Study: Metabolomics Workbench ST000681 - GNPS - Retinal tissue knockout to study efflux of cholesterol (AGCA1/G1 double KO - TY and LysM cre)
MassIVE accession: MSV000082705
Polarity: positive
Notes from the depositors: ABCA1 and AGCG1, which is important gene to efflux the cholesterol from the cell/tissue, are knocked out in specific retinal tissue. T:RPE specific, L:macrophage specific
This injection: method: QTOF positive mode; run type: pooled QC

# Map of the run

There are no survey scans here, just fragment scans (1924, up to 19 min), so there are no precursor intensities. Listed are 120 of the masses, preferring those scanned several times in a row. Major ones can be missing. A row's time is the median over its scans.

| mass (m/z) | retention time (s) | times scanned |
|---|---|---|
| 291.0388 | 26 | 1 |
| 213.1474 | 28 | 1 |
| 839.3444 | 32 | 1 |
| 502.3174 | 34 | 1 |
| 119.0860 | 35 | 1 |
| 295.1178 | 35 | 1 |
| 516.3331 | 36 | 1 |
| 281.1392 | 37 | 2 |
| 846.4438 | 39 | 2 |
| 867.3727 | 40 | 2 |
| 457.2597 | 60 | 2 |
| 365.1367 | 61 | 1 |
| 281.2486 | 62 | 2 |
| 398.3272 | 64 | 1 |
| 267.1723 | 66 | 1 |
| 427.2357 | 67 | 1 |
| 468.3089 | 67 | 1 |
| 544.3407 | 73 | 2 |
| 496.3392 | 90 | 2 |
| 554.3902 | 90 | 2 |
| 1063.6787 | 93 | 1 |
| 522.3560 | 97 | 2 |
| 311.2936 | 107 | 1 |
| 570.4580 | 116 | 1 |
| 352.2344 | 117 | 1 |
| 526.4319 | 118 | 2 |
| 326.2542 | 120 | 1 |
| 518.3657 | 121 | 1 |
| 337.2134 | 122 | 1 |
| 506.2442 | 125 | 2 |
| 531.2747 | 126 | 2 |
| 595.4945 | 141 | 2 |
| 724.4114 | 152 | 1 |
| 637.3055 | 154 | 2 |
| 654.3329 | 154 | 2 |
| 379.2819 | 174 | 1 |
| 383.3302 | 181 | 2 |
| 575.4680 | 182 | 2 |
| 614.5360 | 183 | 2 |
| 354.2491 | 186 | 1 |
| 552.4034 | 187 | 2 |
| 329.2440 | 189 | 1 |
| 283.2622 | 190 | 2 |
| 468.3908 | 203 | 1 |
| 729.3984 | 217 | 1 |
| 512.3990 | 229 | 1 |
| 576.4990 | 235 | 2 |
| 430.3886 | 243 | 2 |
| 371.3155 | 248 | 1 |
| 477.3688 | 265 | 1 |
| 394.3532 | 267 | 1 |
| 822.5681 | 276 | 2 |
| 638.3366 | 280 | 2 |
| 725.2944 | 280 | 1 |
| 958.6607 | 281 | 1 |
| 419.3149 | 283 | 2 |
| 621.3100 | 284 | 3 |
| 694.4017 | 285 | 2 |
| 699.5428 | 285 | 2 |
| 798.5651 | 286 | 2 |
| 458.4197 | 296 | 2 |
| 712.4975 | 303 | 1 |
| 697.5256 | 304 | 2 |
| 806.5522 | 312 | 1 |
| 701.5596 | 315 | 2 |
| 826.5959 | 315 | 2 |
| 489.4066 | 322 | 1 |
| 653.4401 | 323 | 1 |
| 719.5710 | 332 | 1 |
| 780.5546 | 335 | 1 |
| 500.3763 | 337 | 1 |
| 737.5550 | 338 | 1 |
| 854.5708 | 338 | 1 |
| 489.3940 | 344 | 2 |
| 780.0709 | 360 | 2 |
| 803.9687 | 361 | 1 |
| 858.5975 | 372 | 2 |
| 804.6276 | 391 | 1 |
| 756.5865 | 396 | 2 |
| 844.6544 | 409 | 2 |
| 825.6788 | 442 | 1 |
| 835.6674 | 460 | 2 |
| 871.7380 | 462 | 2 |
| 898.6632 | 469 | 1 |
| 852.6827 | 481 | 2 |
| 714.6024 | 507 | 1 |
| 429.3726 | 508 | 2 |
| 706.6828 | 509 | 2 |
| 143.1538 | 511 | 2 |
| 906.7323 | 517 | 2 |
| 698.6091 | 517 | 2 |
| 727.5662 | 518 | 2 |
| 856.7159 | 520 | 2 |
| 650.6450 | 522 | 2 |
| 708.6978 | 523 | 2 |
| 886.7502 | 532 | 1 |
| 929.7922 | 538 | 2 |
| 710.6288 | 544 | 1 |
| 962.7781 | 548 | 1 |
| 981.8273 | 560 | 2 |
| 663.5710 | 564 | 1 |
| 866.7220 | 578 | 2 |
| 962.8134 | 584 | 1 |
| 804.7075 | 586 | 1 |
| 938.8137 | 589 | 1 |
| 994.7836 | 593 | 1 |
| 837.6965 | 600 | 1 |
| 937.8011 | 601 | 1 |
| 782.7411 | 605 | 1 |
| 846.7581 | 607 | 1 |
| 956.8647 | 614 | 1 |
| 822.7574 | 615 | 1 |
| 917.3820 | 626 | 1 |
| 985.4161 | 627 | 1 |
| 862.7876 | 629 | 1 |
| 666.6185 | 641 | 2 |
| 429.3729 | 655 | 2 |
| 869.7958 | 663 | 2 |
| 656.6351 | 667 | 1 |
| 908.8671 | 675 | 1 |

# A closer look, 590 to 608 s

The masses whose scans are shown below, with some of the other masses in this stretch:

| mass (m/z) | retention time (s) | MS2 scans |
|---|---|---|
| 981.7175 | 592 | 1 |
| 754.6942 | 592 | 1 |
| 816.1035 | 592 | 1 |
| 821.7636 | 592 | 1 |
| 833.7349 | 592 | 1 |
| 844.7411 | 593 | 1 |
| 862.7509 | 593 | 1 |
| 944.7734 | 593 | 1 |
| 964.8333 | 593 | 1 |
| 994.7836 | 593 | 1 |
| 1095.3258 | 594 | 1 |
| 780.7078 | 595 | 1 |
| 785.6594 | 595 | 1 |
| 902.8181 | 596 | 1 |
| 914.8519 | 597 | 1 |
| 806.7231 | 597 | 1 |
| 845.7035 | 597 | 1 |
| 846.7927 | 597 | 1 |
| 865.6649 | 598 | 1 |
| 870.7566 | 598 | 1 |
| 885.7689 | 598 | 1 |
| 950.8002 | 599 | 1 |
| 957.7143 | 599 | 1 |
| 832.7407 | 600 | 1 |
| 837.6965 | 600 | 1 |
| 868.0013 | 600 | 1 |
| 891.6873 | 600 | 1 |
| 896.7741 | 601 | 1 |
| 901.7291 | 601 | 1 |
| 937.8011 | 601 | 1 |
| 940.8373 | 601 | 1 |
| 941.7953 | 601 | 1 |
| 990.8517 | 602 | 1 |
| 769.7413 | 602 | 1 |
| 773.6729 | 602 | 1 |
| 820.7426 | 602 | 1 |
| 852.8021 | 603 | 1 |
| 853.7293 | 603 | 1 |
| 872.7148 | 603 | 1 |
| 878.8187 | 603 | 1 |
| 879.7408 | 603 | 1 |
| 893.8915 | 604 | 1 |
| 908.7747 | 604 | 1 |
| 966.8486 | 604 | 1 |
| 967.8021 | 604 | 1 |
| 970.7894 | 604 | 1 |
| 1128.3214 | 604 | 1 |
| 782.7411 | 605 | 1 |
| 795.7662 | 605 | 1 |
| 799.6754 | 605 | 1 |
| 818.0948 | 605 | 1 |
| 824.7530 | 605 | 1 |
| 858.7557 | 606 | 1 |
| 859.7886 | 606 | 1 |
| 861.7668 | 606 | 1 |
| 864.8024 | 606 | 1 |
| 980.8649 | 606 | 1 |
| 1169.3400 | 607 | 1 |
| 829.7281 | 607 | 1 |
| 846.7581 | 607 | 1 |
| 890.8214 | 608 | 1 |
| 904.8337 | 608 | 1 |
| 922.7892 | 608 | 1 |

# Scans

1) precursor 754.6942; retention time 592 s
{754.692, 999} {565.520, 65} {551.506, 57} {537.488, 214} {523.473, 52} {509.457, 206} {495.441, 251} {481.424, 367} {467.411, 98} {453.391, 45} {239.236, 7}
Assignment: Peaks explained: 537.488 C34H65O4+, 509.457 C32H61O4+, 495.441 C31H59O4+, 481.424 C30H57O4+. Level 3: TG 43:0 | C46H88O6 | [M+NH4]+.

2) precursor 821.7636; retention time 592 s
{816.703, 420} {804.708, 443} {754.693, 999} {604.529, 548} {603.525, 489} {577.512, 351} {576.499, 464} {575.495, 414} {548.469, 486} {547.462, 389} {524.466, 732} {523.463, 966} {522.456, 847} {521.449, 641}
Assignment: Tentative composition C52H101O6+. This ion alone may not settle the call.

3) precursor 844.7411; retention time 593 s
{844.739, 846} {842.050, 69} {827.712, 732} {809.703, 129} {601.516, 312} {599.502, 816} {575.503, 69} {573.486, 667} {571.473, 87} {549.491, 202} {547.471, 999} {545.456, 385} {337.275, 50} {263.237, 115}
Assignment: Fragment formulas: 827.712 C53H95O6+, 601.516 C39H69O4+, 599.502 C39H67O4+, 573.486 C37H65O4+, 547.471 C35H63O4+, 545.456 C35H61O4+. [M+NH4]+ of TG 50:4, C53H94O6 (rule-based lipid annotation). Sum composition; the individual chains are not resolved.

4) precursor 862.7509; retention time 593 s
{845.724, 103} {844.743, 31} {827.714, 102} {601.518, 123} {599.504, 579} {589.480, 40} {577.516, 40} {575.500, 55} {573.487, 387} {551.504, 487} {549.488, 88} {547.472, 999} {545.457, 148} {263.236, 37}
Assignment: Mass differences fit NH3 to 845.724, H2O + NH3 to 827.714. Tentative composition C53H100NO7+. The call may need more than this one scan. Estimated probability 0.64.

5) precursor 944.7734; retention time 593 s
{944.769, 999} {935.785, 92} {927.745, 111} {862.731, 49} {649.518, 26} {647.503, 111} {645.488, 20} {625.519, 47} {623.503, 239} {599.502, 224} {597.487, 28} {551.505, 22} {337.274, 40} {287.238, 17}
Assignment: Ion formula C61H102NO6+; adduct and structure open. Estimated probability 1.00. Likely class: Glycerolipids.

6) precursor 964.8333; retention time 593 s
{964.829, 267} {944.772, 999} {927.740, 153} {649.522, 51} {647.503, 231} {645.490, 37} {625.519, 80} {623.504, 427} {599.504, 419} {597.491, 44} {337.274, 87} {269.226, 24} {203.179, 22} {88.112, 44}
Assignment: Tentative composition C62H110NO6+. Some main peaks are unassigned, so the spectrum may be mixed.

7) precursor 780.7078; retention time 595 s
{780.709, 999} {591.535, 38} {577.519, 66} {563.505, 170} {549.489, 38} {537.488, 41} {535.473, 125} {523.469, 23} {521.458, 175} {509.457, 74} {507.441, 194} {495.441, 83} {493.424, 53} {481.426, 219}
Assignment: triacylglycerol; TG 45:1; C48H90O6; [M+NH4]+.

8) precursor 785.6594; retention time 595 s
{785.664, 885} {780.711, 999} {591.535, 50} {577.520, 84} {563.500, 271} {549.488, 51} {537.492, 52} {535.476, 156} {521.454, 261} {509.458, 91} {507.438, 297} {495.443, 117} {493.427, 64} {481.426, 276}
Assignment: Appears at about the same time as scan 7, and together they fit one molecule, C48H90O6, as [M+NH4]+ there and [M+Na]+ here. So this ion is probably C48H90NaO6+.

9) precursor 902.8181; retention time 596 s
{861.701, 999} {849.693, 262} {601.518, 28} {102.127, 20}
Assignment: Tentative composition C57H108NO6+.

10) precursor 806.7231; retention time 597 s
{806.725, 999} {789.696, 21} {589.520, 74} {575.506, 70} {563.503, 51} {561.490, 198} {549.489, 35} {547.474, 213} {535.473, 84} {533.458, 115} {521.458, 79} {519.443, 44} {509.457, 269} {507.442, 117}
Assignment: Assigned product ions: 561.490 C36H65O4+, 547.474 C35H63O4+, 509.457 C32H61O4+. triacylglycerol; TG 47:2; C50H92O6; [M+NH4]+. Only the total of carbons and double bonds is known.

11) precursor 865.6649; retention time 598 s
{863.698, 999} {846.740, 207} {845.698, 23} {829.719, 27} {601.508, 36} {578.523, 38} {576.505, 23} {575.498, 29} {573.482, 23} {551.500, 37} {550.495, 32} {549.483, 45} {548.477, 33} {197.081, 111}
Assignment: Elutes with scan 3, and together they fit one molecule, C53H94O6, as [M+NH4]+ there and [M+K]+ here. The ion is then C53H94KO6+.

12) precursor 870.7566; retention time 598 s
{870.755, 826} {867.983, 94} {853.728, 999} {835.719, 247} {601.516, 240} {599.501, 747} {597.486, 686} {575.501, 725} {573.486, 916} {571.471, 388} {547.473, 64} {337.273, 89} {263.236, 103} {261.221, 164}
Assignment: Lipid: TG 52:5 (C55H96O6, [M+NH4]+).

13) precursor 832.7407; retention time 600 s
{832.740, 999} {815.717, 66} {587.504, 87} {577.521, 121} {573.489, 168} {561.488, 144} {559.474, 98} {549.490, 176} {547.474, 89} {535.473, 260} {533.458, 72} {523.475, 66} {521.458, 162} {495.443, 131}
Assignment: Lipid: TG 49:3 (C52H94O6, [M+NH4]+).

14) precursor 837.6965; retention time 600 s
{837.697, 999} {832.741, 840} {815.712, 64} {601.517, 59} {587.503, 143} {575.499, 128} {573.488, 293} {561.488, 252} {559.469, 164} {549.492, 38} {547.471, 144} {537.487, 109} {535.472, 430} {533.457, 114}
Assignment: Elutes with scan 13, and the two masses fit one molecule, C52H94O6, as [M+NH4]+ there and [M+Na]+ here. The ion is then C52H94NaO6+.

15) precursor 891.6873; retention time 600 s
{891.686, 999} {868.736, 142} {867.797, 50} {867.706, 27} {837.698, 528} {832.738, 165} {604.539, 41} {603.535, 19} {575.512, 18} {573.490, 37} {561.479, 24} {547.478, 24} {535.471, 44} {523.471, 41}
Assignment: Appears at about the same time as scan 12, and together they fit one molecule, C55H96O6, as [M+NH4]+ there and [M+K]+ here. So this ion is probably C55H96KO6+.

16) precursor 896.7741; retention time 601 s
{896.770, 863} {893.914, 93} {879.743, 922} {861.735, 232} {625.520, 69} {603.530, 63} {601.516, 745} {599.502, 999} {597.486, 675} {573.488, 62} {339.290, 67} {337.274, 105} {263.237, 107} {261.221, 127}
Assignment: Fragment formulas: 879.743 C57H99O6+, 601.516 C39H69O4+, 599.502 C39H67O4+. Level 3: TG 54:6 | C57H98O6 | [M+NH4]+.

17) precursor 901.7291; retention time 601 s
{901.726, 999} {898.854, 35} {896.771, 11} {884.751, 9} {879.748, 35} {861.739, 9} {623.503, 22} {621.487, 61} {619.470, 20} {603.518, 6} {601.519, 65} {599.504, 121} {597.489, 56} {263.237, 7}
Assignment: Comes out with scan 16, and together they fit one molecule, C57H98O6, as [M+NH4]+ there and [M+Na]+ here. That would make the ion C57H98NaO6+.

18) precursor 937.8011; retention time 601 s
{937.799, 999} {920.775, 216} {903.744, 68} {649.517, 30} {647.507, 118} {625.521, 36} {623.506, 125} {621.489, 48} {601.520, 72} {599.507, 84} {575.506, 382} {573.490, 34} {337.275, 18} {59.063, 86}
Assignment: Ion formula C59H105N2O6+; adduct and structure open. This ion alone may not settle the call. Estimated probability 0.92.

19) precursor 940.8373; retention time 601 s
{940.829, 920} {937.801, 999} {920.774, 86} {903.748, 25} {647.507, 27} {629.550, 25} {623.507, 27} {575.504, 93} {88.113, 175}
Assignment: Tentative composition C60H110NO6+.

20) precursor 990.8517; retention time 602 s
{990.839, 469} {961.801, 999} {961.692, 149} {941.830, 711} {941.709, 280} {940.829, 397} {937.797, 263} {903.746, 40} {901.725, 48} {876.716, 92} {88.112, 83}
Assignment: Peaks explained: 940.829 C60H110NO6+, 937.797 C64H105O4+, 903.746 C59H99O6+. Tentative composition C64H112NO6+. Estimated probability 0.80.

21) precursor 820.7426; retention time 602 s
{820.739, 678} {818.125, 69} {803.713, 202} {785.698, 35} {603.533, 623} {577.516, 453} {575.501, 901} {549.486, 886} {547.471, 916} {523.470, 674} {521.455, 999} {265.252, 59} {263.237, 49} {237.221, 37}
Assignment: Fragment formulas: 547.471 C35H63O4+, 521.455 C33H61O4+. Level 3: TG 48:2 | C51H94O6 | [M+NH4]+.

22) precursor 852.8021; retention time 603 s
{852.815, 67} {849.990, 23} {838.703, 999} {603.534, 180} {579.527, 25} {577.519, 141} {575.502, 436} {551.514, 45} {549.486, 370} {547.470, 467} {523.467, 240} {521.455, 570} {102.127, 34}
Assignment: Ion formula C53H106NO6+; adduct and structure open. Some main peaks are unassigned, so the spectrum may be mixed.

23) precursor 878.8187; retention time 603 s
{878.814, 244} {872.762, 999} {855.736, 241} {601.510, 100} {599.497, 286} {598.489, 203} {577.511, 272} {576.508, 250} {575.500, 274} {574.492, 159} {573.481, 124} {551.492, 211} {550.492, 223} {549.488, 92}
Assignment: Tentative composition C55H108NO6+. Some main peaks are unassigned, so the spectrum may be mixed.

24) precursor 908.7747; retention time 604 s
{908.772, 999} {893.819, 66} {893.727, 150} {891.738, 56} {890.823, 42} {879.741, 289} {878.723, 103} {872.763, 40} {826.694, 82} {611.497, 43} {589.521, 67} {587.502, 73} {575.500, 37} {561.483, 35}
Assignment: Ion formula C58H102NO6+; adduct and structure open. Estimated probability 0.91. Likely class: Glycerolipids.

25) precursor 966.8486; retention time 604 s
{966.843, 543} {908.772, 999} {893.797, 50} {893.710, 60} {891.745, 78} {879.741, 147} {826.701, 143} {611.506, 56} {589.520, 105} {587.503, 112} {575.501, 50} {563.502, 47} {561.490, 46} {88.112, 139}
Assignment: Assigned ions: 908.772 C58H102NO6+, 879.741 C57H99O6+. Tentative composition C62H112NO6+. Estimated probability 0.79. Likely class: Glycerolipids.

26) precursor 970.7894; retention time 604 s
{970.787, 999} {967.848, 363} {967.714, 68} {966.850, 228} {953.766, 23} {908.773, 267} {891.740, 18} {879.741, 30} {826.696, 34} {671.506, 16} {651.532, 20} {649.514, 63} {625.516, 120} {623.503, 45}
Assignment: Tentative composition C63H104NO6+.

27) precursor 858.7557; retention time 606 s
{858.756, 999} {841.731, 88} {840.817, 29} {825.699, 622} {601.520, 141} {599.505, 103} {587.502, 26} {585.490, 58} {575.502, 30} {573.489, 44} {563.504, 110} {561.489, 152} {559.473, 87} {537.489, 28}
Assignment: Fragment formulas: 601.520 C39H69O4+, 599.505 C39H67O4+, 563.504 C36H67O4+, 561.489 C36H65O4+. triacylglycerol; TG 51:4; C54H96O6; [M+NH4]+. Sum composition; the individual chains are not resolved.

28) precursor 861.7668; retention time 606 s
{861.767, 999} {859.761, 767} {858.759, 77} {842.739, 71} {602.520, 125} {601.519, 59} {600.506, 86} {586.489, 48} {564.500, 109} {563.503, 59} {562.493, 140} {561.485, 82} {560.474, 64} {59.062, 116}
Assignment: Tentative composition C53H101N2O6+. This ion alone may not settle the call.

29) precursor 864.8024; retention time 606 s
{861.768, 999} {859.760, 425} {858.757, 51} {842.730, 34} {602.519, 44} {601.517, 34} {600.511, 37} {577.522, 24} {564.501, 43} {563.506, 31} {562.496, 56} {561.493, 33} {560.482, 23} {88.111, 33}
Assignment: Ion formula C54H106NO6+; adduct and structure open. A better scan would help confirm this. Some main peaks are unassigned, so the spectrum may be mixed.

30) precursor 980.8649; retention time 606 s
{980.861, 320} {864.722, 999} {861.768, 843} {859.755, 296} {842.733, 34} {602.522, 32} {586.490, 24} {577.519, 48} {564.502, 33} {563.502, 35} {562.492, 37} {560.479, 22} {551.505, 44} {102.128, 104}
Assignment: Tentative composition C63H114NO6+. Estimated probability 0.85.

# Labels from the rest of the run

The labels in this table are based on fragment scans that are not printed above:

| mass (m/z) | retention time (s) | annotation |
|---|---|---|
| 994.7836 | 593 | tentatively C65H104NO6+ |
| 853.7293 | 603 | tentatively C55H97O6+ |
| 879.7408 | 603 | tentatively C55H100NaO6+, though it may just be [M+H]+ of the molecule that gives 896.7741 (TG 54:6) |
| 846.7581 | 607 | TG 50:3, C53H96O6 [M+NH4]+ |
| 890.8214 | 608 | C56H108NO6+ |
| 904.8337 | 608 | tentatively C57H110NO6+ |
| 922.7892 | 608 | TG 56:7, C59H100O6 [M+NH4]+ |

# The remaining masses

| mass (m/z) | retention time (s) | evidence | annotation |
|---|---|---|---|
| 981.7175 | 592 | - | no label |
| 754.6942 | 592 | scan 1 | TG 43:0, C46H88O6 [M+NH4]+ |
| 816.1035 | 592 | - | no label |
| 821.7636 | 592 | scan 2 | tentatively C52H101O6+ |
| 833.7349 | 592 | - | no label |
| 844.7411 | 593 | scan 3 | TG 50:4, C53H94O6 [M+NH4]+ |
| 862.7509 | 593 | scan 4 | tentatively C53H100NO7+ |
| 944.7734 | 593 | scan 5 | C61H102NO6+ |
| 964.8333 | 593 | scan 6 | tentatively C62H110NO6+ (the spectrum may be mixed) |
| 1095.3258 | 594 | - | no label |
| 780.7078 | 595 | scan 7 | TG 45:1, C48H90O6 [M+NH4]+ |
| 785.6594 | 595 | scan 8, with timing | probably [M+Na]+ of the molecule that gives 780.7078 (TG 45:1) |
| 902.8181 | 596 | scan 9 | tentatively C57H108NO6+ |
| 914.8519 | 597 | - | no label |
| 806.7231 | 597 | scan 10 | TG 47:2, C50H92O6 [M+NH4]+ |
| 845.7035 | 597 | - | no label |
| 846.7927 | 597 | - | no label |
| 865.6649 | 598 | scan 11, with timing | probably [M+K]+ of the molecule that gives 844.7411 (TG 50:4) |
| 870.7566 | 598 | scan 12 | TG 52:5, C55H96O6 [M+NH4]+ |
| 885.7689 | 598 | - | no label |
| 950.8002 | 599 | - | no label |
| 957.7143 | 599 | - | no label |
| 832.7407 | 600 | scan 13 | TG 49:3, C52H94O6 [M+NH4]+ |
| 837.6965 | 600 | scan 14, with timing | probably [M+Na]+ of the molecule that gives 832.7407 (TG 49:3) |
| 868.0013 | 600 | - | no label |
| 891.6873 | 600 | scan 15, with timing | probably [M+K]+ of the molecule that gives 870.7566 (TG 52:5) |
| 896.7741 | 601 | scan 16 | TG 54:6, C57H98O6 [M+NH4]+ |
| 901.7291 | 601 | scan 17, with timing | probably [M+Na]+ of the molecule that gives 896.7741 (TG 54:6) |
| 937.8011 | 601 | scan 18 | probably C59H105N2O6+ |
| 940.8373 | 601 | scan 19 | tentatively C60H110NO6+ |
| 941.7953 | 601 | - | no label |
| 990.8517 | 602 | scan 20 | tentatively C64H112NO6+ |
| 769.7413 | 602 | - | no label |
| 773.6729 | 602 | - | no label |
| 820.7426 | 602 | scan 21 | TG 48:2, C51H94O6 [M+NH4]+ |
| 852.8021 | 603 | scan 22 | probably C53H106NO6+ (the spectrum may be mixed) |
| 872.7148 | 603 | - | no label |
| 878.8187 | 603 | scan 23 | tentatively C55H108NO6+ (the spectrum may be mixed) |
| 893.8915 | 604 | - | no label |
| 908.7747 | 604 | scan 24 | C58H102NO6+ |
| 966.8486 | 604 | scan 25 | tentatively C62H112NO6+ |
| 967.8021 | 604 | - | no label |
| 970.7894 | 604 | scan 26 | tentatively C63H104NO6+ |
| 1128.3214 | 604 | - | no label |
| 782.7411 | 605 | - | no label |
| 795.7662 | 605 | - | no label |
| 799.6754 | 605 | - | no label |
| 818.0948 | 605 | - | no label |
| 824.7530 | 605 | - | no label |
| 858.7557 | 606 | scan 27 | TG 51:4, C54H96O6 [M+NH4]+ |
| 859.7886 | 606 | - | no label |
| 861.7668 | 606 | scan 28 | tentatively C53H101N2O6+ |
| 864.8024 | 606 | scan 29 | probably C54H106NO6+ (the spectrum may be mixed) |
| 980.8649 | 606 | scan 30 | tentatively C63H114NO6+ |
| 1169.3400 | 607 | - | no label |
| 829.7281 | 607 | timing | probably [M+H]+ of the molecule that gives 846.7581 (TG 50:3) |

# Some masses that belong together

- At 593 s, 2 masses probably come from one molecule, TG 50:4 (C53H94O6): 844.7411 [M+NH4]+ and 865.6649 [M+K]+.
- At 595 s, 2 masses probably come from one molecule, TG 45:1 (C48H90O6): 780.7078 [M+NH4]+ and 785.6594 [M+Na]+.
- At 598 s, 2 masses probably come from one molecule, TG 52:5 (C55H96O6): 870.7566 [M+NH4]+ and 891.6873 [M+K]+.
- At 600 s, 2 masses probably come from one molecule, TG 49:3 (C52H94O6): 832.7407 [M+NH4]+ and 837.6965 [M+Na]+.
- At 601 s, 2 masses probably come from one molecule, TG 54:6 (C57H98O6): 896.7741 [M+NH4]+ and 901.7291 [M+Na]+.
- At 607 s, 2 masses probably come from one molecule, TG 50:3 (C53H96O6): 846.7581 [M+NH4]+ and 829.7281 [M+H]+.